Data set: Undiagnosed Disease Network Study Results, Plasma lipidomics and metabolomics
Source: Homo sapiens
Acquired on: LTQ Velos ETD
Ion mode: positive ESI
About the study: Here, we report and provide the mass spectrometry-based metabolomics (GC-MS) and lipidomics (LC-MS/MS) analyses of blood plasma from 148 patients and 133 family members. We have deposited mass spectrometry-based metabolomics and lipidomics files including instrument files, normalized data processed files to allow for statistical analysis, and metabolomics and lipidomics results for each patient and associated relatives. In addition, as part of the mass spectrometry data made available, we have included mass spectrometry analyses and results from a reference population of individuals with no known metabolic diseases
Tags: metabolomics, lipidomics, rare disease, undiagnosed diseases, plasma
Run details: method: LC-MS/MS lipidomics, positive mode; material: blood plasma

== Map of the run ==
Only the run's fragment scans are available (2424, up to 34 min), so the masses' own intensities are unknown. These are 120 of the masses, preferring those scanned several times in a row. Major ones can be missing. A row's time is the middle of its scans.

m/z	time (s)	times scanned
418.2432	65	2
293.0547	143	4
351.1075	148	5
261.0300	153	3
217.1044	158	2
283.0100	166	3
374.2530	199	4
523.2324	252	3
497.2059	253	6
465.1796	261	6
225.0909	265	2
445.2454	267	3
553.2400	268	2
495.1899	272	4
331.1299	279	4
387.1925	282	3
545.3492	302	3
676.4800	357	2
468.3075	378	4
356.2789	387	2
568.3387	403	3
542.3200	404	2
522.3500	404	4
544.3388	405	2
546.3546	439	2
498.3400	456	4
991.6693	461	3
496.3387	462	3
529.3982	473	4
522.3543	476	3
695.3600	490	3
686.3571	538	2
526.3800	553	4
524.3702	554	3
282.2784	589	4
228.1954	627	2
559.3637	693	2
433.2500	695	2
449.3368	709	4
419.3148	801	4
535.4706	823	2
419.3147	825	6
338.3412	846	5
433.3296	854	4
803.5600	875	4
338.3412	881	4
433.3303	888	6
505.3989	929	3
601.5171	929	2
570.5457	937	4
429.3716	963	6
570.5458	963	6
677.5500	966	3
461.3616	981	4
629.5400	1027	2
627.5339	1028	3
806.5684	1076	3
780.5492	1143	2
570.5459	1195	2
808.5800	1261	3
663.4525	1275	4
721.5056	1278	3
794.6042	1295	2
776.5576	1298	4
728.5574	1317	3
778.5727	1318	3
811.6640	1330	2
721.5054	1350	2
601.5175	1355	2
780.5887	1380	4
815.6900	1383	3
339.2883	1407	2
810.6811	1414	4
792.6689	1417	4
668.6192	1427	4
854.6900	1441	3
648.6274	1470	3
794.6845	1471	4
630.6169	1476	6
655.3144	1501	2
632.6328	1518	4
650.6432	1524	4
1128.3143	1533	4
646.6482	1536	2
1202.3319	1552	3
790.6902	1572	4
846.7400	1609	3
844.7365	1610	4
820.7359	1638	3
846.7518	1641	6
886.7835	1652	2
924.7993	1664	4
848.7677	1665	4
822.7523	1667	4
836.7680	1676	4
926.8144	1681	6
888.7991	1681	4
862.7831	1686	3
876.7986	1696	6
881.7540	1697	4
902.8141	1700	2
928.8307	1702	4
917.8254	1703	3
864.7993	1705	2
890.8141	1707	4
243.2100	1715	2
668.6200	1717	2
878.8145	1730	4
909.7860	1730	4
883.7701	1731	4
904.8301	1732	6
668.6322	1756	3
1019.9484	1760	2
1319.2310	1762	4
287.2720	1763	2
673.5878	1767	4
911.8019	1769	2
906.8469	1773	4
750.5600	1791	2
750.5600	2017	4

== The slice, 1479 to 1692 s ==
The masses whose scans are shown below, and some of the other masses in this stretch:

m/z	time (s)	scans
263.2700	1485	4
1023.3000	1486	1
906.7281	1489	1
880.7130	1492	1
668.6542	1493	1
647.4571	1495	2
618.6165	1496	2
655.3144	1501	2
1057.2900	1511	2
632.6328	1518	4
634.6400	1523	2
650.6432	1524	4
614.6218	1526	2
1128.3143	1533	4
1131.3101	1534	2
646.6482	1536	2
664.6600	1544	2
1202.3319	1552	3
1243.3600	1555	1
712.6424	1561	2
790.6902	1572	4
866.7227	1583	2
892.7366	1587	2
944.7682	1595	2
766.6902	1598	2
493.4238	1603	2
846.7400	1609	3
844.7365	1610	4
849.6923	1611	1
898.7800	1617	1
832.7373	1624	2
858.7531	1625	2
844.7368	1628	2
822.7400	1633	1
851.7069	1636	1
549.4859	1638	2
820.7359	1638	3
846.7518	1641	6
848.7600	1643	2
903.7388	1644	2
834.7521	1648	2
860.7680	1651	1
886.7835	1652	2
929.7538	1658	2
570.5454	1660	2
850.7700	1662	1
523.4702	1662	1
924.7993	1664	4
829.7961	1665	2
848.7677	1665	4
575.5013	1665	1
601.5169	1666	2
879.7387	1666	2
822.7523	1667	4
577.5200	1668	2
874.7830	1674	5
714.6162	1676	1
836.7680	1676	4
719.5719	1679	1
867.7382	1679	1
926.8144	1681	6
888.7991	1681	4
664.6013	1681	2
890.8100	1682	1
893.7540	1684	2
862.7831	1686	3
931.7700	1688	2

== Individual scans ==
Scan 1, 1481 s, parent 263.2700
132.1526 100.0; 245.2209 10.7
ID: Tentative composition C14H35N2O2+. A better scan would help confirm this. Much of the strong signal is not assigned to this ion.

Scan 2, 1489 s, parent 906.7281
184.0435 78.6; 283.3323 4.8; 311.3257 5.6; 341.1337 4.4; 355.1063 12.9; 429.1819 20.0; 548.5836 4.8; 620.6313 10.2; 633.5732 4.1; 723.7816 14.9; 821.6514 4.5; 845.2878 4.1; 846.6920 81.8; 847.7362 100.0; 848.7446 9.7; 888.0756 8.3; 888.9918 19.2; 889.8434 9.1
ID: Tentative composition C54H101NO7P+. A better scan would help confirm this.

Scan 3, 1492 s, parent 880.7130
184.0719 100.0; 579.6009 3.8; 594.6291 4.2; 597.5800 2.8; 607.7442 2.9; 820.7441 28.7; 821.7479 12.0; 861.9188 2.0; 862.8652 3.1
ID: Level 3: PC O-44:4 | C52H98NO7P | [M+H]+.

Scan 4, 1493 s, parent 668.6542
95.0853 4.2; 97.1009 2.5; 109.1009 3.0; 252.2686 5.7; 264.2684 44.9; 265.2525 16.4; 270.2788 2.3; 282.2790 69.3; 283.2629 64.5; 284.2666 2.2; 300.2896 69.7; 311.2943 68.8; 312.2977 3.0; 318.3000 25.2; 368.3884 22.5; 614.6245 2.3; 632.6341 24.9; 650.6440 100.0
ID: Precursor loses H2O to 650.6440, 2 H2O to 632.6341. Assigned product ions: 650.6440 C42H84NO3+, 300.2896 C18H38NO2+. Probably Cer 42:0;O3, C42H85NO4, as [M+H]+.

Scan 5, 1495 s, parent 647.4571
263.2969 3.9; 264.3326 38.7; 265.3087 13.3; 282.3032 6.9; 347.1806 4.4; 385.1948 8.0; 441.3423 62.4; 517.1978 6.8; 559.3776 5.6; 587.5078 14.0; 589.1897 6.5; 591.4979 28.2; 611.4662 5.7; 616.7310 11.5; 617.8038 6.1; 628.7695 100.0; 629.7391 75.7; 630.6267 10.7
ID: Tentative composition C42H64O3P+. A better scan would help confirm this.

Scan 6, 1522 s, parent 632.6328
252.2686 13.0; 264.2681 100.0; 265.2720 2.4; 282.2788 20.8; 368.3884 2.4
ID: Fragment formulas: 282.2788 C18H36NO+, 264.2681 C18H34N+, 252.2686 C17H34N+. Composition C42H82NO2+; not identified further. Likely class: Sphingolipids.

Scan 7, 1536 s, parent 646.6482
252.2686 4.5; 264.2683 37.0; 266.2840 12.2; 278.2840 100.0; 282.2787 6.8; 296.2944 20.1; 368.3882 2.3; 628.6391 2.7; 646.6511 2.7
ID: Peaks explained: 278.2840 C19H36N+, 264.2683 C18H34N+. ceramide; Cer 43:1;O2; C43H85NO3; [M+H-H2O]+.

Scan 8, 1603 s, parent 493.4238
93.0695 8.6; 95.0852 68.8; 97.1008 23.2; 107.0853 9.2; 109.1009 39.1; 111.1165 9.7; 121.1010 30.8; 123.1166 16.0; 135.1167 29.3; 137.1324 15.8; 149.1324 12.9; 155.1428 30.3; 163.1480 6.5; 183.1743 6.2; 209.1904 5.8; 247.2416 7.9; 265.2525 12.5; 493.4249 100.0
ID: Assigned ions: 121.1010 C9H13+, 109.1009 C8H13+, 95.0852 C7H11+. Composition C31H57O4+; not identified further. Likely class: Glycerolipids.

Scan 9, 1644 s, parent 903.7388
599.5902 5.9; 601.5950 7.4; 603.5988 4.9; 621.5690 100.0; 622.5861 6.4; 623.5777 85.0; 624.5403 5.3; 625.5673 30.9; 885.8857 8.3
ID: Tentative composition C57H100NaO6+. Likely class: Glycerolipids. A better scan would help confirm this.

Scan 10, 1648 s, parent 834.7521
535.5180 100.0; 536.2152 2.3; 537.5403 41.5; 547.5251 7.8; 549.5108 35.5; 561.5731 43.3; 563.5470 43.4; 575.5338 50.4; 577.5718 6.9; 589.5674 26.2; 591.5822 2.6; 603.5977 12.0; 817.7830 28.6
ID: Composition C52H100NO6+; not identified further. A better scan would help confirm this.

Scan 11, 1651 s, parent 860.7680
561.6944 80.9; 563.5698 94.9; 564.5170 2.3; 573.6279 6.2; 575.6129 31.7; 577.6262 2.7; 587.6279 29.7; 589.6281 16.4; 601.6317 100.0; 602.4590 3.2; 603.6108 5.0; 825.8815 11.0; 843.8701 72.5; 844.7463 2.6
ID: Tentative composition C54H102NO6+. A better scan would help confirm this.

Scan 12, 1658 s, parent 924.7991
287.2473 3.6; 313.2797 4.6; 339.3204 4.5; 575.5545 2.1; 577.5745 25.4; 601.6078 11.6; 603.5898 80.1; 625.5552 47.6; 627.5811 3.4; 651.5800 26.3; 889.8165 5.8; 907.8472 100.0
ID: Composition C59H106NO6+; not identified further. A better scan would help confirm this.

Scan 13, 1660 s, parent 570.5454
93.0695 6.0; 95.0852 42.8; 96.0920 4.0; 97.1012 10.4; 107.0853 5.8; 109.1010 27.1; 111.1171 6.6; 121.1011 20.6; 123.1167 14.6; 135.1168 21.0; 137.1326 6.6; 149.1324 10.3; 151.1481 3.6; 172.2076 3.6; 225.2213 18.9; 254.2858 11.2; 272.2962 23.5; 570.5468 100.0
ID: Fragments with one fitting formula: 135.1168 C10H15+, 123.1167 C9H15+, 121.1011 C9H13+, 109.1010 C8H13+, 95.0852 C7H11+. No formula scored well. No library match.

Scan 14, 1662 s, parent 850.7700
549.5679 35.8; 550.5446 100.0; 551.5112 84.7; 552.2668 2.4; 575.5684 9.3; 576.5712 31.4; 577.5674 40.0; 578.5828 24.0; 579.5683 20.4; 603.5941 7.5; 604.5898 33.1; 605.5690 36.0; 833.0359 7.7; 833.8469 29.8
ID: Tentative composition C53H102NO6+. The selected precursor is its M+2 isotope peak.

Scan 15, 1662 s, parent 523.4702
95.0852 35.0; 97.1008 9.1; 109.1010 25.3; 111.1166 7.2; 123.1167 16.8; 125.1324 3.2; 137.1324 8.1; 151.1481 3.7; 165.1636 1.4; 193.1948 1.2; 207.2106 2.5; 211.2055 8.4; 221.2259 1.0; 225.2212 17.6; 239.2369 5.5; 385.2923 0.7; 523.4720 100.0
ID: Assigned ions: 225.2212 C15H29O+, 211.2055 C14H27O+, 123.1167 C9H15+, 109.1010 C8H13+, 97.1008 C7H13+, 95.0852 C7H11+. Composition C33H63O4+; not identified further. Likely class: Glycerolipids.

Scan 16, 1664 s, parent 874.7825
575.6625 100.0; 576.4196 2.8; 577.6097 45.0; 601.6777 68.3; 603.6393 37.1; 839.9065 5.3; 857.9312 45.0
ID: Tentative composition C55H104NO6+. A better scan would help confirm this.

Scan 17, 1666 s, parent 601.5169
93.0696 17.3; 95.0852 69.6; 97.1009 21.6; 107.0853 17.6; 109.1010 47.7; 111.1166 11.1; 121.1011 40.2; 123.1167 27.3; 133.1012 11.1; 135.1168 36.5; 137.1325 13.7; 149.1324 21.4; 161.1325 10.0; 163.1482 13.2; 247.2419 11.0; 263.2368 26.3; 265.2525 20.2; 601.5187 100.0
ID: Peaks explained: 121.1011 C9H13+, 109.1010 C8H13+, 95.0852 C7H11+. Tentative composition C39H69O4+.

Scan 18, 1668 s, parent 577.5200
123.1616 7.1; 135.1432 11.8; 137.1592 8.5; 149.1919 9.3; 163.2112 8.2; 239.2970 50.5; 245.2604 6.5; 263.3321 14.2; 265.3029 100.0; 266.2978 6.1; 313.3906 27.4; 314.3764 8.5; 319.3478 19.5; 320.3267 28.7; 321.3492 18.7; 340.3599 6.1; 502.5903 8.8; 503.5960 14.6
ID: Tentative composition C37H69O4+. A better scan would help confirm this.

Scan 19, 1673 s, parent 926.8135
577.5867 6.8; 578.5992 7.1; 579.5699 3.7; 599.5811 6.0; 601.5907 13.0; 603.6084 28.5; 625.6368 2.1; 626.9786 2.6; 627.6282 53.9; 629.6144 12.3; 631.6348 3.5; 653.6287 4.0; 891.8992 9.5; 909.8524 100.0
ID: Composition C59H108NO6+; not identified further. A better scan would help confirm this.

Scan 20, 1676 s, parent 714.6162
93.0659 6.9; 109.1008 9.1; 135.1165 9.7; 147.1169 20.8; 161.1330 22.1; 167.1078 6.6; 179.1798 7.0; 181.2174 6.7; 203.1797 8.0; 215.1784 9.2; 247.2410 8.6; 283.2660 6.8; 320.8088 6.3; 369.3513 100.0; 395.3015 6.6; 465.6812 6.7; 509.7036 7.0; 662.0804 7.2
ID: Peaks explained: 369.3513 C27H45+, 161.1330 C12H17+. cholesteryl ester; CE 22:6; C49H76O2; [M+NH4]+.

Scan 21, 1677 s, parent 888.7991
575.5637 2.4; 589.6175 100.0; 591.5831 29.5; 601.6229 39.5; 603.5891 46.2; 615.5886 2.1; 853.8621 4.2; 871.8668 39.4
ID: Tentative composition C56H106NO6+.

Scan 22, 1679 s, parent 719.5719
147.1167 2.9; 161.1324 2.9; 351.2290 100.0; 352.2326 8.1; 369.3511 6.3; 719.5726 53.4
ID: Comes out with scan 20, and together they fit one molecule, C49H76O2, as [M+NH4]+ there and [M+Na]+ here. Assigned product ions: 369.3511 C27H45+, 351.2290 C22H32NaO2+. Probably CE 22:6, C49H76O2, as [M+Na]+.

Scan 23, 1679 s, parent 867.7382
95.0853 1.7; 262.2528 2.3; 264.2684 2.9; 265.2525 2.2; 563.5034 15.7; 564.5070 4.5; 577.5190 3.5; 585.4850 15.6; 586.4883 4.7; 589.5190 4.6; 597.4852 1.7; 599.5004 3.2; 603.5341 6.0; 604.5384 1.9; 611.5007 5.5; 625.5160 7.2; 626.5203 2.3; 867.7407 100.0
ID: Fragment formulas: 625.5160 C39H70NaO4+, 611.5007 C38H68NaO4+, 589.5190 C38H69O4+, 577.5190 C37H69O4+, 563.5034 C36H67O4+, 265.2525 C18H33O+. Tentative composition C54H100NaO6+.

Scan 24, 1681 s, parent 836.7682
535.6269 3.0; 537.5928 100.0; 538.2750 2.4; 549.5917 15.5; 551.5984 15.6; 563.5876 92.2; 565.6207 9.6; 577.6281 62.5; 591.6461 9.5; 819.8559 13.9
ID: Composition C52H102NO6+; not identified further. A better scan would help confirm this.

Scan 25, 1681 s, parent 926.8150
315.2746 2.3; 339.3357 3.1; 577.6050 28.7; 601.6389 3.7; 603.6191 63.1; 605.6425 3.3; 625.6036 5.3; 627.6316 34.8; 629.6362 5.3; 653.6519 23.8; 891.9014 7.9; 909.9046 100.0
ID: Tentative composition C59H108NO6+.

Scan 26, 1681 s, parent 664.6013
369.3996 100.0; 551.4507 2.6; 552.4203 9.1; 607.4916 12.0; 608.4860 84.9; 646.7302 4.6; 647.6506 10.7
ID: Tentative composition C45H78NO2+. A better scan would help confirm this. Much of the strong signal is not assigned to this ion.

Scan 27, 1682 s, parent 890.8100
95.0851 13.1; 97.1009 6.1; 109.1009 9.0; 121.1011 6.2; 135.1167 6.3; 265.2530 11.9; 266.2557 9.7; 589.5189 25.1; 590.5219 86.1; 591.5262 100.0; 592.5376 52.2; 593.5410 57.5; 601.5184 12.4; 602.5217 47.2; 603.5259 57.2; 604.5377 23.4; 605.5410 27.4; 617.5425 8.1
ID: Tentative composition C56H108NO6+. A better scan would help confirm this.

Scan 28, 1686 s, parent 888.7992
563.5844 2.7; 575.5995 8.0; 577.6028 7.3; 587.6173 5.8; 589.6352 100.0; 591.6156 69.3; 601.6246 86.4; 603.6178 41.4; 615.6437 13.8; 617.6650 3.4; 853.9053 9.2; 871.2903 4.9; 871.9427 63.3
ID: Peaks explained: 615.6437 C43H83O+, 601.6246 C42H81O+. Tentative composition C56H106NO6+.

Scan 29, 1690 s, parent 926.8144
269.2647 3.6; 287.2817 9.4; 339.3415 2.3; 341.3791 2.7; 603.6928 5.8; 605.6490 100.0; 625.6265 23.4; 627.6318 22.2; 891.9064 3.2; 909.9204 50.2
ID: Composition C59H108NO6+; not identified further.

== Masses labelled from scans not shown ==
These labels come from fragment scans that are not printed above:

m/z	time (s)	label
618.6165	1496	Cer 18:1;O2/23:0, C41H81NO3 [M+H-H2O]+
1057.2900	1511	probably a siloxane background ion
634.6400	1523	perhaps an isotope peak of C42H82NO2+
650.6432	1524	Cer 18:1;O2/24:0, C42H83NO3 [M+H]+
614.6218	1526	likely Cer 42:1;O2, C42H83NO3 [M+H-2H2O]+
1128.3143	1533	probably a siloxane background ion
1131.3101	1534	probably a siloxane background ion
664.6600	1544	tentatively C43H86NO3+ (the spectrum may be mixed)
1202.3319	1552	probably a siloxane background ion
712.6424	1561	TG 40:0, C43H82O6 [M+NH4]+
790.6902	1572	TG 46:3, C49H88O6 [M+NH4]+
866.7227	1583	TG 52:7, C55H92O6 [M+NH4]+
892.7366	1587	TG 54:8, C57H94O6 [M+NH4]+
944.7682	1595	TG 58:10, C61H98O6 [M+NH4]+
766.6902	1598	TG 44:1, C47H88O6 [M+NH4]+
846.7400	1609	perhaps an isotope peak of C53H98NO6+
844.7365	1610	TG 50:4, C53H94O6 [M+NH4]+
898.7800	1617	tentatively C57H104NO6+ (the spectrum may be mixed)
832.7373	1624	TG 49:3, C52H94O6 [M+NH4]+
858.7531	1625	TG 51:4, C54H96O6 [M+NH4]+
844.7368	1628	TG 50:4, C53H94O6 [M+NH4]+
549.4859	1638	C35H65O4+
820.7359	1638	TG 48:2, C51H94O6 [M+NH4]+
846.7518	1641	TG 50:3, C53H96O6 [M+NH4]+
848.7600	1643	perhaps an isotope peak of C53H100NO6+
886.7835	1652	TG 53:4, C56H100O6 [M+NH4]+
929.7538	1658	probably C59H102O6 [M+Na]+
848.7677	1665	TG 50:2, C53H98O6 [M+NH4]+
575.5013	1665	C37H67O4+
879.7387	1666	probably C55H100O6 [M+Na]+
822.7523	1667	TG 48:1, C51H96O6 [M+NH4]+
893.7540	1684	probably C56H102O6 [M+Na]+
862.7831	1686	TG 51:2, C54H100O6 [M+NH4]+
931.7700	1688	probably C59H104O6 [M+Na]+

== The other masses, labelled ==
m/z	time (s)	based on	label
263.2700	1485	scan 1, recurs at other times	tentatively C14H35N2O2+ (the spectrum may be mixed) (perhaps background, or a peak's tail)
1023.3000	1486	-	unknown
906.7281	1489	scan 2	tentatively C54H101NO7P+
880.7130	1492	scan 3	PC O-44:4, C52H98NO7P [M+H]+
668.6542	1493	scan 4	likely Cer 42:0;O3, C42H85NO4 [M+H]+
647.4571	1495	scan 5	tentatively C42H64O3P+
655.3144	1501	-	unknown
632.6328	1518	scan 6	C42H82NO2+
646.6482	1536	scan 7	Cer 43:1;O2, C43H85NO3 [M+H-H2O]+
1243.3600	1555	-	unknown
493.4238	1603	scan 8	C31H57O4+
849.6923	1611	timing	probably [M+Na]+ of the molecule that gives 844.7365 (TG 50:4)
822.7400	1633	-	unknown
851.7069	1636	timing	probably [M+Na]+ of the molecule that gives 846.7518 (TG 50:3)
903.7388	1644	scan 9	tentatively C57H100NaO6+
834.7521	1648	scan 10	probably C52H100NO6+
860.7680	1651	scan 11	tentatively C54H102NO6+
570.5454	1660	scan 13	unknown
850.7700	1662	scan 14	perhaps an isotope peak of C53H102NO6+
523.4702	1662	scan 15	C33H63O4+
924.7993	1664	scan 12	probably C59H106NO6+
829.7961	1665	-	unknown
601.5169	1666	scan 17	tentatively C39H69O4+
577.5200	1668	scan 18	tentatively C37H69O4+
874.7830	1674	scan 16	tentatively C55H104NO6+
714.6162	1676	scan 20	CE 22:6, C49H76O2 [M+NH4]+
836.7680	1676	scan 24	probably C52H102NO6+
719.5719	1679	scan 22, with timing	probably [M+Na]+ of the molecule that gives 714.6162 (CE 22:6)
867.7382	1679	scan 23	tentatively C54H100NaO6+
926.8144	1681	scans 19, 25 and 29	probably C59H108NO6+
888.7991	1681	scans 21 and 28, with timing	probably [M+NH4]+ of the molecule that gives 893.7540 (C56H102O6)
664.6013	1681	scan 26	tentatively C45H78NO2+ (the spectrum may be mixed)
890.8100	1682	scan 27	tentatively C56H108NO6+

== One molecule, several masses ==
- At 1610 s, 2 masses probably come from one molecule, TG 50:4 (C53H94O6): 844.7365 [M+NH4]+ and 849.6923 [M+Na]+.
- At 1641 s, 2 masses probably come from one molecule, TG 50:3 (C53H96O6): 846.7518 [M+NH4]+ and 851.7069 [M+Na]+.
- At 1676 s, 2 masses probably come from one molecule, CE 22:6 (C49H76O2): 714.6162 [M+NH4]+ and 719.5719 [M+Na]+.
- At 1684 s, 2 masses probably come from one molecule, C56H102O6: 893.7540 [M+Na]+ and 888.7991 [M+NH4]+.